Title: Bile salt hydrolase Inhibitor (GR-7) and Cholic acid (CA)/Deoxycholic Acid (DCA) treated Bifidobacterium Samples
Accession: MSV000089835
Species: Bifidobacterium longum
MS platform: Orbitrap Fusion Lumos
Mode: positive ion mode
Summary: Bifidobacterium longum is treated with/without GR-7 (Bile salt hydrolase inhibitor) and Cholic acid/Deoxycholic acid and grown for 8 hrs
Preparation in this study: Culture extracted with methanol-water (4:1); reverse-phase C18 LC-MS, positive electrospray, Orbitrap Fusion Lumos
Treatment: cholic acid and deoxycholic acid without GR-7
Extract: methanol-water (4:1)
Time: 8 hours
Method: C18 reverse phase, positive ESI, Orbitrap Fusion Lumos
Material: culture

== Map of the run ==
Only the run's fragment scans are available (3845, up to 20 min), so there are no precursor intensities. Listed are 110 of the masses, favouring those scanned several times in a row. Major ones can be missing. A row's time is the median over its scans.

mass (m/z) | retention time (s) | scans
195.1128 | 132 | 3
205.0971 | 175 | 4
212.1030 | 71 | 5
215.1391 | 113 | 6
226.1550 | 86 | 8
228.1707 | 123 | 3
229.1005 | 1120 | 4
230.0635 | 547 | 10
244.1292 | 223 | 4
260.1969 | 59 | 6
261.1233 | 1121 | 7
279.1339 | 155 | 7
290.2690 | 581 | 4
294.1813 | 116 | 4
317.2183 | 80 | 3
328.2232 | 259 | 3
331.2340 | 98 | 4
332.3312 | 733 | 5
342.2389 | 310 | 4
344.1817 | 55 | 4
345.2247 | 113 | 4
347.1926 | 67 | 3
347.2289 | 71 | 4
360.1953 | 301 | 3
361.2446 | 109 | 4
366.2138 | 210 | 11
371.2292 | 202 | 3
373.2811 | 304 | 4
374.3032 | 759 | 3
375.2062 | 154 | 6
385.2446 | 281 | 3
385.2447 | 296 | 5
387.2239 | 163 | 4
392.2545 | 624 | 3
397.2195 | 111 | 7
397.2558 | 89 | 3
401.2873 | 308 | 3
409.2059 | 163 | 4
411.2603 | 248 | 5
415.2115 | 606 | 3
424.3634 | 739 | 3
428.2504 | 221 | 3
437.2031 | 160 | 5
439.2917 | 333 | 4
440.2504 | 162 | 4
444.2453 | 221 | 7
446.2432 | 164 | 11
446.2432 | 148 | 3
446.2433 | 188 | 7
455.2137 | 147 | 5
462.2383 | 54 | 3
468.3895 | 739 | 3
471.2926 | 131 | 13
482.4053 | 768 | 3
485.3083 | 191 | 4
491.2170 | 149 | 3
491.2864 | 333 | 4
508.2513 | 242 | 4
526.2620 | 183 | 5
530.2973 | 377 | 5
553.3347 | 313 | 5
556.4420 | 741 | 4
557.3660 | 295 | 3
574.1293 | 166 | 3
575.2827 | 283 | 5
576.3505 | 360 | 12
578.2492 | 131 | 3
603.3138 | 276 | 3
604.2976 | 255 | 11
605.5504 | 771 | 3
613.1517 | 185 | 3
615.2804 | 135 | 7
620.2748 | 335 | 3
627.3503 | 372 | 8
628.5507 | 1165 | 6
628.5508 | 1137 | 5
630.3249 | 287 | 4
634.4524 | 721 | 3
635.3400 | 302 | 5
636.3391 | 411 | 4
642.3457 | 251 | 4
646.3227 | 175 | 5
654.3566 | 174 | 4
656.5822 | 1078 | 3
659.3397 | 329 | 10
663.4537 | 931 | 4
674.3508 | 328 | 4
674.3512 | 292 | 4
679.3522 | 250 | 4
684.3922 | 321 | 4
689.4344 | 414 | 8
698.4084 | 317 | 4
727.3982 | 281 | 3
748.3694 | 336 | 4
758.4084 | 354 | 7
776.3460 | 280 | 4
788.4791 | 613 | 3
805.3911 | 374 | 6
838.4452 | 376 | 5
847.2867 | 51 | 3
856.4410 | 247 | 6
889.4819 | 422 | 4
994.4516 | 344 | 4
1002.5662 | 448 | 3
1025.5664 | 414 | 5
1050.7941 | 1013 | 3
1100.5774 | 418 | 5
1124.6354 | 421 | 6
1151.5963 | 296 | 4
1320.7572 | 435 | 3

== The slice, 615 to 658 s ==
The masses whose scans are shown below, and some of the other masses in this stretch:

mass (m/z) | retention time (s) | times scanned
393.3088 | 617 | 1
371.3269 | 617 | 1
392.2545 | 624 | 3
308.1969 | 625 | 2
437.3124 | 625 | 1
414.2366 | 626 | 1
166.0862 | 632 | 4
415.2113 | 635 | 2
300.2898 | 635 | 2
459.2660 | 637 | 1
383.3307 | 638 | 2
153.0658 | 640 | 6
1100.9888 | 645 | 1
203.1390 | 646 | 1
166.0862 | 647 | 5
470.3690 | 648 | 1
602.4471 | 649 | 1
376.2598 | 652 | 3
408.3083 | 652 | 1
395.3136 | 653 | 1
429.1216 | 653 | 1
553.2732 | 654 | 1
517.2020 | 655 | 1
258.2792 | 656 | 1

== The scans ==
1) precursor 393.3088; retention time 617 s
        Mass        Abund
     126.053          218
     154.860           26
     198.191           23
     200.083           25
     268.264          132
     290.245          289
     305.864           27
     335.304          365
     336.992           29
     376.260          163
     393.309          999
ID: [M+Na]+ of C21H42N2O3; probably Myristamidopropyl betaine, CCCCCCCCCCCCCC(=O)NCCC[N+](C)(C)CC(=O)[O-] or a near isomer. (p = 0.72) Class: Carboxylic acids and derivatives.

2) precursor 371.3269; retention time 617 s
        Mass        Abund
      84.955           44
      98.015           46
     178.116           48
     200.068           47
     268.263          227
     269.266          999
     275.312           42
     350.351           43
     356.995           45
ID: Comes out with scan 1, and together they fit one molecule, C21H42N2O3, as [M+Na]+ there and [M+H]+ here. So this ion is probably C21H43N2O3+.

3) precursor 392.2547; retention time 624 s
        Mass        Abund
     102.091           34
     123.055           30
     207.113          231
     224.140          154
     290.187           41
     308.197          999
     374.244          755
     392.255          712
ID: Ion formula C21H34N3O4+; adduct and structure open. (p = 1.00) Class: Benzene and substituted derivatives.

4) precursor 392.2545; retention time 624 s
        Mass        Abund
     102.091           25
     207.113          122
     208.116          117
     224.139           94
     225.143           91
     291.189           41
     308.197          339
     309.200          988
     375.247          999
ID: Ion formula C21H34N3O4+; adduct and structure open. This scan alone may not settle the call. Some main peaks are unassigned, so the spectrum may be mixed.

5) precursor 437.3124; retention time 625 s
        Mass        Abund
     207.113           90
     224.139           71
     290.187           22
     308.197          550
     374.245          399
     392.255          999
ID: Neutral losses: C2H7N to 392.255. Tentative composition C23H41N4O4+.

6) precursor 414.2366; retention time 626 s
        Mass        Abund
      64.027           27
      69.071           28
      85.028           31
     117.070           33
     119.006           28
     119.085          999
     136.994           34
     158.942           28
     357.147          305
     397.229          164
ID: Ion C21H33N3NaO4+, likely [M+Na]+ of C21H33N3O4; structure open. (p = 0.92) Class: Benzene and substituted derivatives. Another ion of the same compound would help confirm this.

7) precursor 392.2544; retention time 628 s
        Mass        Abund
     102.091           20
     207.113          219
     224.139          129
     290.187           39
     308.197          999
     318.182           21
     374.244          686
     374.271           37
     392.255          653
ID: Elutes with scan 6, and together they fit one molecule, C21H33N3O4, as [M+Na]+ there and [M+H]+ here. That would make the ion C21H34N3O4+.

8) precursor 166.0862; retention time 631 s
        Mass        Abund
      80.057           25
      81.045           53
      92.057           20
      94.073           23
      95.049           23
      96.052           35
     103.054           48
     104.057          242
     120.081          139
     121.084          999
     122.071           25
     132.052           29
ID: Neutral losses: CH2O2 to 120.081. Ion formula C9H12NO2+; adduct and structure open. Some main peaks are unassigned, so the spectrum may be mixed.

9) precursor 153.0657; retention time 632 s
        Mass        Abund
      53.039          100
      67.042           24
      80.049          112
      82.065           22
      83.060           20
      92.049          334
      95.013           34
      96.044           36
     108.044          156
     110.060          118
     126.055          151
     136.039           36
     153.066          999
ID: C7H8N2O2, [M+H]+: Cn1ccc(=O)c(C(=N)O)c1 or an isomer (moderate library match). Belongs to Pyridines and derivatives.

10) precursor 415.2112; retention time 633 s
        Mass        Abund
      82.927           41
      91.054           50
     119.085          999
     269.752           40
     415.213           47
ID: Ion formula C24H31O6+; adduct and structure open. (p = 0.92)

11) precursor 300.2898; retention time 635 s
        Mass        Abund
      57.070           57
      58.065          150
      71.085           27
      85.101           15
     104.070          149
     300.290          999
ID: Ion formula C18H38NO2+; adduct and structure open. (p = 1.00).
Ranked candidates: laurcetium, CCCCCCCCCCCC[N+](C)(C)CC(=O)OCC as [M]+: 0.06 | carboxymethyl-dimethyl-tetradecylazanium, CCCCCCCCCCCCCC[N+](C)(C)CC(=O)O as [M+H]+: 0.04 | none of these: 0.90

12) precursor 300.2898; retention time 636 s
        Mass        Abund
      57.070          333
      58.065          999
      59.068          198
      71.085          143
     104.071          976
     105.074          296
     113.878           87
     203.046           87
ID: Ion formula C18H38NO2+; adduct and structure open. (p = 1.00).
Ranked candidates: laurcetium, CCCCCCCCCCCC[N+](C)(C)CC(=O)OCC as [M]+: 0.06 | carboxymethyl-dimethyl-tetradecylazanium, CCCCCCCCCCCCCC[N+](C)(C)CC(=O)O as [M+H]+: 0.04 | none of these: 0.90

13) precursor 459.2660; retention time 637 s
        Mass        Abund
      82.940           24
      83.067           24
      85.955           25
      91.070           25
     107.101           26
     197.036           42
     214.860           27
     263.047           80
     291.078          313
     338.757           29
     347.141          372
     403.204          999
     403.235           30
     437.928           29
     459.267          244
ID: Neutral losses: C4H8 to 403.204. Tentative composition C27H40O4P+. (p = 0.54)

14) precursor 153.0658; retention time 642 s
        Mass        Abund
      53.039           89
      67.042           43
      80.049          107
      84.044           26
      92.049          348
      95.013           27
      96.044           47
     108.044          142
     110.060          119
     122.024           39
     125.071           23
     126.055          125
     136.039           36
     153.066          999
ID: [M+H]+ of C7H8N2O2; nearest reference Cn1ccc(=O)c(C(=N)O)c1, or a close isomer. The isomer N1-Methyl-2-pyridone-5-carboxamide (Cn1cc(C(=N)O)ccc1=O) fits about as well. Compound class: Organoheterocyclic compounds > Pyridines and derivatives.

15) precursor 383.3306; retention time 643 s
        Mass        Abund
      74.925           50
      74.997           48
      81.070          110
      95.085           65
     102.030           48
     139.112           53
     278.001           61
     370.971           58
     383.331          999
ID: Tentative composition C27H43O+.

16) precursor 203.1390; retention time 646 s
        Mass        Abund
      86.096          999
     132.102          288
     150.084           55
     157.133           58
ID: Ion C9H19N2O3+, likely [M+H]+ of C9H18N2O3; structure open. (p = 0.83). Class: Carboxylic acids and derivatives.
Ranked candidates for C9H18N2O3 [M+H]+: Ala-Ile, CCC(C)C(NC(=O)C(C)N)C(=O)O: 0.40 | Ala-Leu, CC(C)CC(NC(=O)C(C)N)C(=O)O: 0.14 | none of these: 0.46

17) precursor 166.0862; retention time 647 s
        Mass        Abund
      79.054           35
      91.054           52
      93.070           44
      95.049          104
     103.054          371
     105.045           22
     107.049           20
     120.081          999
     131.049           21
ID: Phenylalanine, C9H11NO2, [M+H]+, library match (level 2). SMILES OC(=O)C(N)Cc1ccccc1. Belongs to Carboxylic acids and derivatives.

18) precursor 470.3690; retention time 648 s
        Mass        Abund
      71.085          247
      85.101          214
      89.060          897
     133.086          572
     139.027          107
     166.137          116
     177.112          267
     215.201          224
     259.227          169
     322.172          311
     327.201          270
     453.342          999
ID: Neutral losses: NH3 to 453.342. [M+NH4]+ of C23H48O8; best candidate, uncertain: CCCCCCCCCOCCOCCOCCOCCOCCOCCOCCO. (p = 0.59). Class: Organooxygen compounds.
Ranked candidates for C23H48O8 [M+NH4]+: CCCCCCCCCOCCOCCOCCOCCOCCOCCOCCO: 0.59 | none of these: 0.41

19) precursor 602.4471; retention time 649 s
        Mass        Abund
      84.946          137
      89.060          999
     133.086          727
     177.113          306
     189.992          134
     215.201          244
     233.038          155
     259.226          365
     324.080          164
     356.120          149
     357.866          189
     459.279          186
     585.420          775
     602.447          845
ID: Neutral losses: NH3 to 585.420. [M+NH4]+ of C29H60O11; best candidate, uncertain: CCCCCCCCCOCCOCCOCCOCCOCCOCCOCCOCCOCCOCCO. (p = 0.61). Class: Organooxygen compounds.
Ranked candidates for C29H60O11 [M+NH4]+: CCCCCCCCCOCCOCCOCCOCCOCCOCCOCCOCCOCCOCCO: 0.61 | none of these: 0.39

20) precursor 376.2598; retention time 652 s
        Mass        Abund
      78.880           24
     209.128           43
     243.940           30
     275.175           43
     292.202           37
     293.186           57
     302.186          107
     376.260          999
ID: [M+H]+ of C21H33N3O3; a weak lead is CC(C)(C)C(=O)Nc1cc(NC(=O)C(C)(C)C)cc(NC(=O)C(C)(C)C)c1 or something close to it. (p = 0.52).
Ranked candidates for C21H33N3O3 [M+H]+: CC(C)(C)C(=O)Nc1cc(NC(=O)C(C)(C)C)cc(NC(=O)C(C)(C)C)c1: 0.43 | none of these: 0.57

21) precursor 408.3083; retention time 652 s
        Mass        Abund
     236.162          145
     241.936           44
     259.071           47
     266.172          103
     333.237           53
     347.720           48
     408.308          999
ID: Tentative composition C22H43NNaO4+. (p = 0.68)

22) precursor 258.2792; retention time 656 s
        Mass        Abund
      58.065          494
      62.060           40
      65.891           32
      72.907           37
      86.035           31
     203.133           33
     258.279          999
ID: Ion formula C16H36NO+; adduct and structure open. (p = 0.97)

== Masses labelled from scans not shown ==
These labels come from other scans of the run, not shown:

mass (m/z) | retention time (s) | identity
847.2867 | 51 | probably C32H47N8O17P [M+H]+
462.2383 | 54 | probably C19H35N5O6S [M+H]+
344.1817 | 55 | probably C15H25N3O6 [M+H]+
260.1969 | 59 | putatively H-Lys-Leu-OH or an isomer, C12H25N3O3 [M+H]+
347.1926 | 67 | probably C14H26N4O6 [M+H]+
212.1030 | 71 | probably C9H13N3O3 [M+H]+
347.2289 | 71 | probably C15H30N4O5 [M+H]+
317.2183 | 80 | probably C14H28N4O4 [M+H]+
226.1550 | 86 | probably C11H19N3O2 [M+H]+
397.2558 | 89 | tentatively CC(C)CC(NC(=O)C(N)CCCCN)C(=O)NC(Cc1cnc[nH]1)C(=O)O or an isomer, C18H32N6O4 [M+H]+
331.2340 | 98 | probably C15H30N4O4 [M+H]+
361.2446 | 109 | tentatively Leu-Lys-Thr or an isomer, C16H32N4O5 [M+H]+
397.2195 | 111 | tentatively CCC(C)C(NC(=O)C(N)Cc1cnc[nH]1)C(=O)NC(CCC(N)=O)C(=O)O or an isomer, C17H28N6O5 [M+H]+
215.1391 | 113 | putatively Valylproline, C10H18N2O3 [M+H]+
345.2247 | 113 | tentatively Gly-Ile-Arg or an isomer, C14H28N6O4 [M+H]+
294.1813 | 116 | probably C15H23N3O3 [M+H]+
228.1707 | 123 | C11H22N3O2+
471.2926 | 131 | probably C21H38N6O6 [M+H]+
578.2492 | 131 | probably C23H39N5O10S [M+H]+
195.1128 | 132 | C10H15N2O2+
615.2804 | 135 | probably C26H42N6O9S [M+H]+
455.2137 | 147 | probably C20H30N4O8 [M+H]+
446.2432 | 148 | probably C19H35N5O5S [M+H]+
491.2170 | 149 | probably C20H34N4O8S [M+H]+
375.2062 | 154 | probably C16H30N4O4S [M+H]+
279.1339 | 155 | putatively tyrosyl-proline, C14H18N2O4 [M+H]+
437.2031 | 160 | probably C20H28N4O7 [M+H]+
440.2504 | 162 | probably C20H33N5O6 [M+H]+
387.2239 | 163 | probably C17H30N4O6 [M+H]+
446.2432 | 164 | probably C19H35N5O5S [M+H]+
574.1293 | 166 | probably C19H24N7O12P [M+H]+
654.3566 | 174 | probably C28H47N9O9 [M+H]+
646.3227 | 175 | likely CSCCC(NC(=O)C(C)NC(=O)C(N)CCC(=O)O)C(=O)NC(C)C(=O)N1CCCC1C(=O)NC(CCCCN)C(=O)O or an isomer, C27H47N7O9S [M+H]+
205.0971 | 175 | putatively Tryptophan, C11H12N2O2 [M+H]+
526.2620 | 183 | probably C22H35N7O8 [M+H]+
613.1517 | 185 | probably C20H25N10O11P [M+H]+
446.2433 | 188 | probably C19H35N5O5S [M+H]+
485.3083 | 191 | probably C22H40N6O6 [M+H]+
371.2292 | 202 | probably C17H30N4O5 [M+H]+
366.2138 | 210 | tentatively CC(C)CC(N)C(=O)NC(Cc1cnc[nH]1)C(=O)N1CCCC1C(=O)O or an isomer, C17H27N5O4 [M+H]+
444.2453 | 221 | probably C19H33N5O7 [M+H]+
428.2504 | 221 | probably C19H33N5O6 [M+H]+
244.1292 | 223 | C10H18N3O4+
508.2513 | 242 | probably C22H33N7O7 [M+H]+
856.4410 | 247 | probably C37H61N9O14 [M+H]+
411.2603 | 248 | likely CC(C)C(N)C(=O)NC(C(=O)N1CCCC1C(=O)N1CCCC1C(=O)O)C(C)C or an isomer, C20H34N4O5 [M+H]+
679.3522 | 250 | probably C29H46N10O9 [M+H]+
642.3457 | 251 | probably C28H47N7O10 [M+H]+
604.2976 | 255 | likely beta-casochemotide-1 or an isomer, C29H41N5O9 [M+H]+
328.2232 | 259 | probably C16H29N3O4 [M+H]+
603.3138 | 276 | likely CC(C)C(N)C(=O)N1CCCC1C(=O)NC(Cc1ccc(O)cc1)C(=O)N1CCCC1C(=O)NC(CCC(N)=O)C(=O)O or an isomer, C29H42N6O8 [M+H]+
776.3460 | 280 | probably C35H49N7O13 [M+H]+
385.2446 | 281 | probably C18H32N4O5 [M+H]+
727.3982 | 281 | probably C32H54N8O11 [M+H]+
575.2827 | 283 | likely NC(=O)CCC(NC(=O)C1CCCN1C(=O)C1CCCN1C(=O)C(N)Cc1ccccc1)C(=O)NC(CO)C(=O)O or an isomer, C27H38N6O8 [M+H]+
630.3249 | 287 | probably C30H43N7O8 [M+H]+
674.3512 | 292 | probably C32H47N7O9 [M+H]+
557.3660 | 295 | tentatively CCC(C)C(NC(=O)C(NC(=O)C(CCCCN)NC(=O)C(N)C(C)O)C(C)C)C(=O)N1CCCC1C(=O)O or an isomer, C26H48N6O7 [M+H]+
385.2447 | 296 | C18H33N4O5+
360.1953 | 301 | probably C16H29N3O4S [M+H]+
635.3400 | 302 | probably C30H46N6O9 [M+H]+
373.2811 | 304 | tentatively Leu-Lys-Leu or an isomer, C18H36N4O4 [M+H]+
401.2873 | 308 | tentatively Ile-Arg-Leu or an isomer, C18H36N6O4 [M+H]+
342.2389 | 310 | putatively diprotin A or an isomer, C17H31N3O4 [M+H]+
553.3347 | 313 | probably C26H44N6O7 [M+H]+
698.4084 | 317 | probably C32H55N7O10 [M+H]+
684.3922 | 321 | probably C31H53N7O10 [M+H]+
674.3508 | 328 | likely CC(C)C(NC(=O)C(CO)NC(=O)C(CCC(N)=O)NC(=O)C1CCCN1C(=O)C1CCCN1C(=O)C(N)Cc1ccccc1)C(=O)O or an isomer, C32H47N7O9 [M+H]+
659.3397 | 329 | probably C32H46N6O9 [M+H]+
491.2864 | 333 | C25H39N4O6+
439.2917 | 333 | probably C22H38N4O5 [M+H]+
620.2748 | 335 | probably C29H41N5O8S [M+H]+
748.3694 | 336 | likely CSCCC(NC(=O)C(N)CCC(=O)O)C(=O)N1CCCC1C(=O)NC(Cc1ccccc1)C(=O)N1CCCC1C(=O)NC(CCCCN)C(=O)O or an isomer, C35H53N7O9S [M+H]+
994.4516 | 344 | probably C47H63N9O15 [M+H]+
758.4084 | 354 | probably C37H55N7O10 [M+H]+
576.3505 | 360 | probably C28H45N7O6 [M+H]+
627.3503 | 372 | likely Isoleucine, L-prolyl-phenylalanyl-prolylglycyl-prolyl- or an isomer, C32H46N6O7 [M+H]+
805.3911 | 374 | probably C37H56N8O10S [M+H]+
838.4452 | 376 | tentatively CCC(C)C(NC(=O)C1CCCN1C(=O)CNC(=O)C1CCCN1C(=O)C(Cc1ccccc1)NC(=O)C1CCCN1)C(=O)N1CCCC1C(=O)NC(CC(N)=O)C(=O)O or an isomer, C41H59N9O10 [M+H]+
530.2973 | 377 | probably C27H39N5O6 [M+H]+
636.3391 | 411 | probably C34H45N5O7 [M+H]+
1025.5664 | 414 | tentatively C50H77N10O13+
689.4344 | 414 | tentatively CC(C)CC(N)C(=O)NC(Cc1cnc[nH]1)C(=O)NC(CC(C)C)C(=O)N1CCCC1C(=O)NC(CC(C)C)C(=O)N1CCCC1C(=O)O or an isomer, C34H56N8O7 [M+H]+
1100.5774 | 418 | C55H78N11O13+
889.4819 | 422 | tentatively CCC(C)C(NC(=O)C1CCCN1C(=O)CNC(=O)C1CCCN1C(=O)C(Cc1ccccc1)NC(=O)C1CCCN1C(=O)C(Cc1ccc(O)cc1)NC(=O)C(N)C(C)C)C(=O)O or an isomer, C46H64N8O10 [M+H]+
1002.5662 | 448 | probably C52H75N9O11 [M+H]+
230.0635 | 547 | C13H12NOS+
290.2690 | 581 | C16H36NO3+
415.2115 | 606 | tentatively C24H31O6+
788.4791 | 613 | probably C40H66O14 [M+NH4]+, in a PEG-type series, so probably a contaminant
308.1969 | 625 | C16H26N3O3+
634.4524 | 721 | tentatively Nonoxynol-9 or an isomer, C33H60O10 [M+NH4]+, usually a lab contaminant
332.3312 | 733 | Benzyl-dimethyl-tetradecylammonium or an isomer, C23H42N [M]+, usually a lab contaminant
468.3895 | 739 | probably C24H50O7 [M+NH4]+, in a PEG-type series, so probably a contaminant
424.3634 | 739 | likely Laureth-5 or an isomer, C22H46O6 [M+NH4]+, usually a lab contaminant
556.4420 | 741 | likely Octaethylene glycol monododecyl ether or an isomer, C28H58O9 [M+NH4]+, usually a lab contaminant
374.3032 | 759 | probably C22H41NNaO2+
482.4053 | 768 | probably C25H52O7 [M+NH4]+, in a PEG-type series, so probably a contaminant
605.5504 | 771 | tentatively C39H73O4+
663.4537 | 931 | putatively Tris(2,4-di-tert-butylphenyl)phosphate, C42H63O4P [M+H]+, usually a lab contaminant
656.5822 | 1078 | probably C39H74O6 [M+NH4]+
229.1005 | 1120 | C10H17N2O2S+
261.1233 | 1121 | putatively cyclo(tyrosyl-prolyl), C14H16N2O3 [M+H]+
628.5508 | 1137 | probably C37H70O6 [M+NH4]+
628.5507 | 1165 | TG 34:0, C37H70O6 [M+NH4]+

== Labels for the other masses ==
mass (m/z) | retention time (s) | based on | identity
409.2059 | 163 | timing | probably [M+Na]+ of the molecule that gives 387.2239 (C17H30N4O6)
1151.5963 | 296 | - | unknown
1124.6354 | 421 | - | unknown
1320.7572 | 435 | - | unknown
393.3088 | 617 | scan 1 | likely Myristamidopropyl betaine or an isomer, C21H42N2O3 [M+Na]+, usually a lab contaminant
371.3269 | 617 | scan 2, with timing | probably [M+H]+ of the molecule that gives 393.3088 (likely Myristamidopropyl betaine or an isomer), usually a lab contaminant
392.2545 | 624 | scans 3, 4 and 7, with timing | probably [M+H]+ of the molecule that gives 414.2366 (C21H33N3O4)
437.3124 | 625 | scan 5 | tentatively C23H41N4O4+
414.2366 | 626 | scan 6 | probably C21H33N3O4 [M+Na]+
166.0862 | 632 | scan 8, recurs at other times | probably C9H12NO2+ (the spectrum may be mixed) (perhaps background, or a peak's tail)
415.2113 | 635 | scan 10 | C24H31O6+
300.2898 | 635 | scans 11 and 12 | C18H38NO2+
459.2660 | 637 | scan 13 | tentatively C27H40O4P+
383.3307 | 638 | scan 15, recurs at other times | tentatively C27H43O+ (perhaps background, or a peak's tail)
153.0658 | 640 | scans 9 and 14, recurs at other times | tentatively Cn1ccc(=O)c(C(=N)O)c1 or an isomer, C7H8N2O2 [M+H]+ (perhaps background, or a peak's tail)
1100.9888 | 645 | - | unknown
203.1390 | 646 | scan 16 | probably C9H18N2O3 [M+H]+
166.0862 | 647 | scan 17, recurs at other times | putatively Phenylalanine, C9H11NO2 [M+H]+ (perhaps background, or a peak's tail)
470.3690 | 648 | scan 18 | tentatively CCCCCCCCCOCCOCCOCCOCCOCCOCCOCCO, C23H48O8 [M+NH4]+, usually a lab contaminant
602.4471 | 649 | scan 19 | tentatively CCCCCCCCCOCCOCCOCCOCCOCCOCCOCCOCCOCCOCCO, C29H60O11 [M+NH4]+, usually a lab contaminant
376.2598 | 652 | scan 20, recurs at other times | tentatively CC(C)(C)C(=O)Nc1cc(NC(=O)C(C)(C)C)cc(NC(=O)C(C)(C)C)c1 or an isomer, C21H33N3O3 [M+H]+, usually a lab contaminant (perhaps background, or a peak's tail)
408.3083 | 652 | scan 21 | tentatively C22H43NNaO4+
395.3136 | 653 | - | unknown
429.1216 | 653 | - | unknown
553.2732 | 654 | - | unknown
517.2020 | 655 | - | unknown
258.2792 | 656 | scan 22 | C16H36NO+
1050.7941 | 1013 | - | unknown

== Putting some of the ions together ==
- At 163 s, 2 masses probably come from one molecule, C17H30N4O6: 387.2239 [M+H]+ and 409.2059 [M+Na]+.
- At 617 s, 2 masses probably come from one molecule, likely Myristamidopropyl betaine or an isomer (C21H42N2O3), usually a lab contaminant: 393.3088 [M+Na]+ and 371.3269 [M+H]+.
- At 626 s, 2 masses probably come from one molecule, C21H33N3O4: 414.2366 [M+Na]+ and 392.2545 [M+H]+.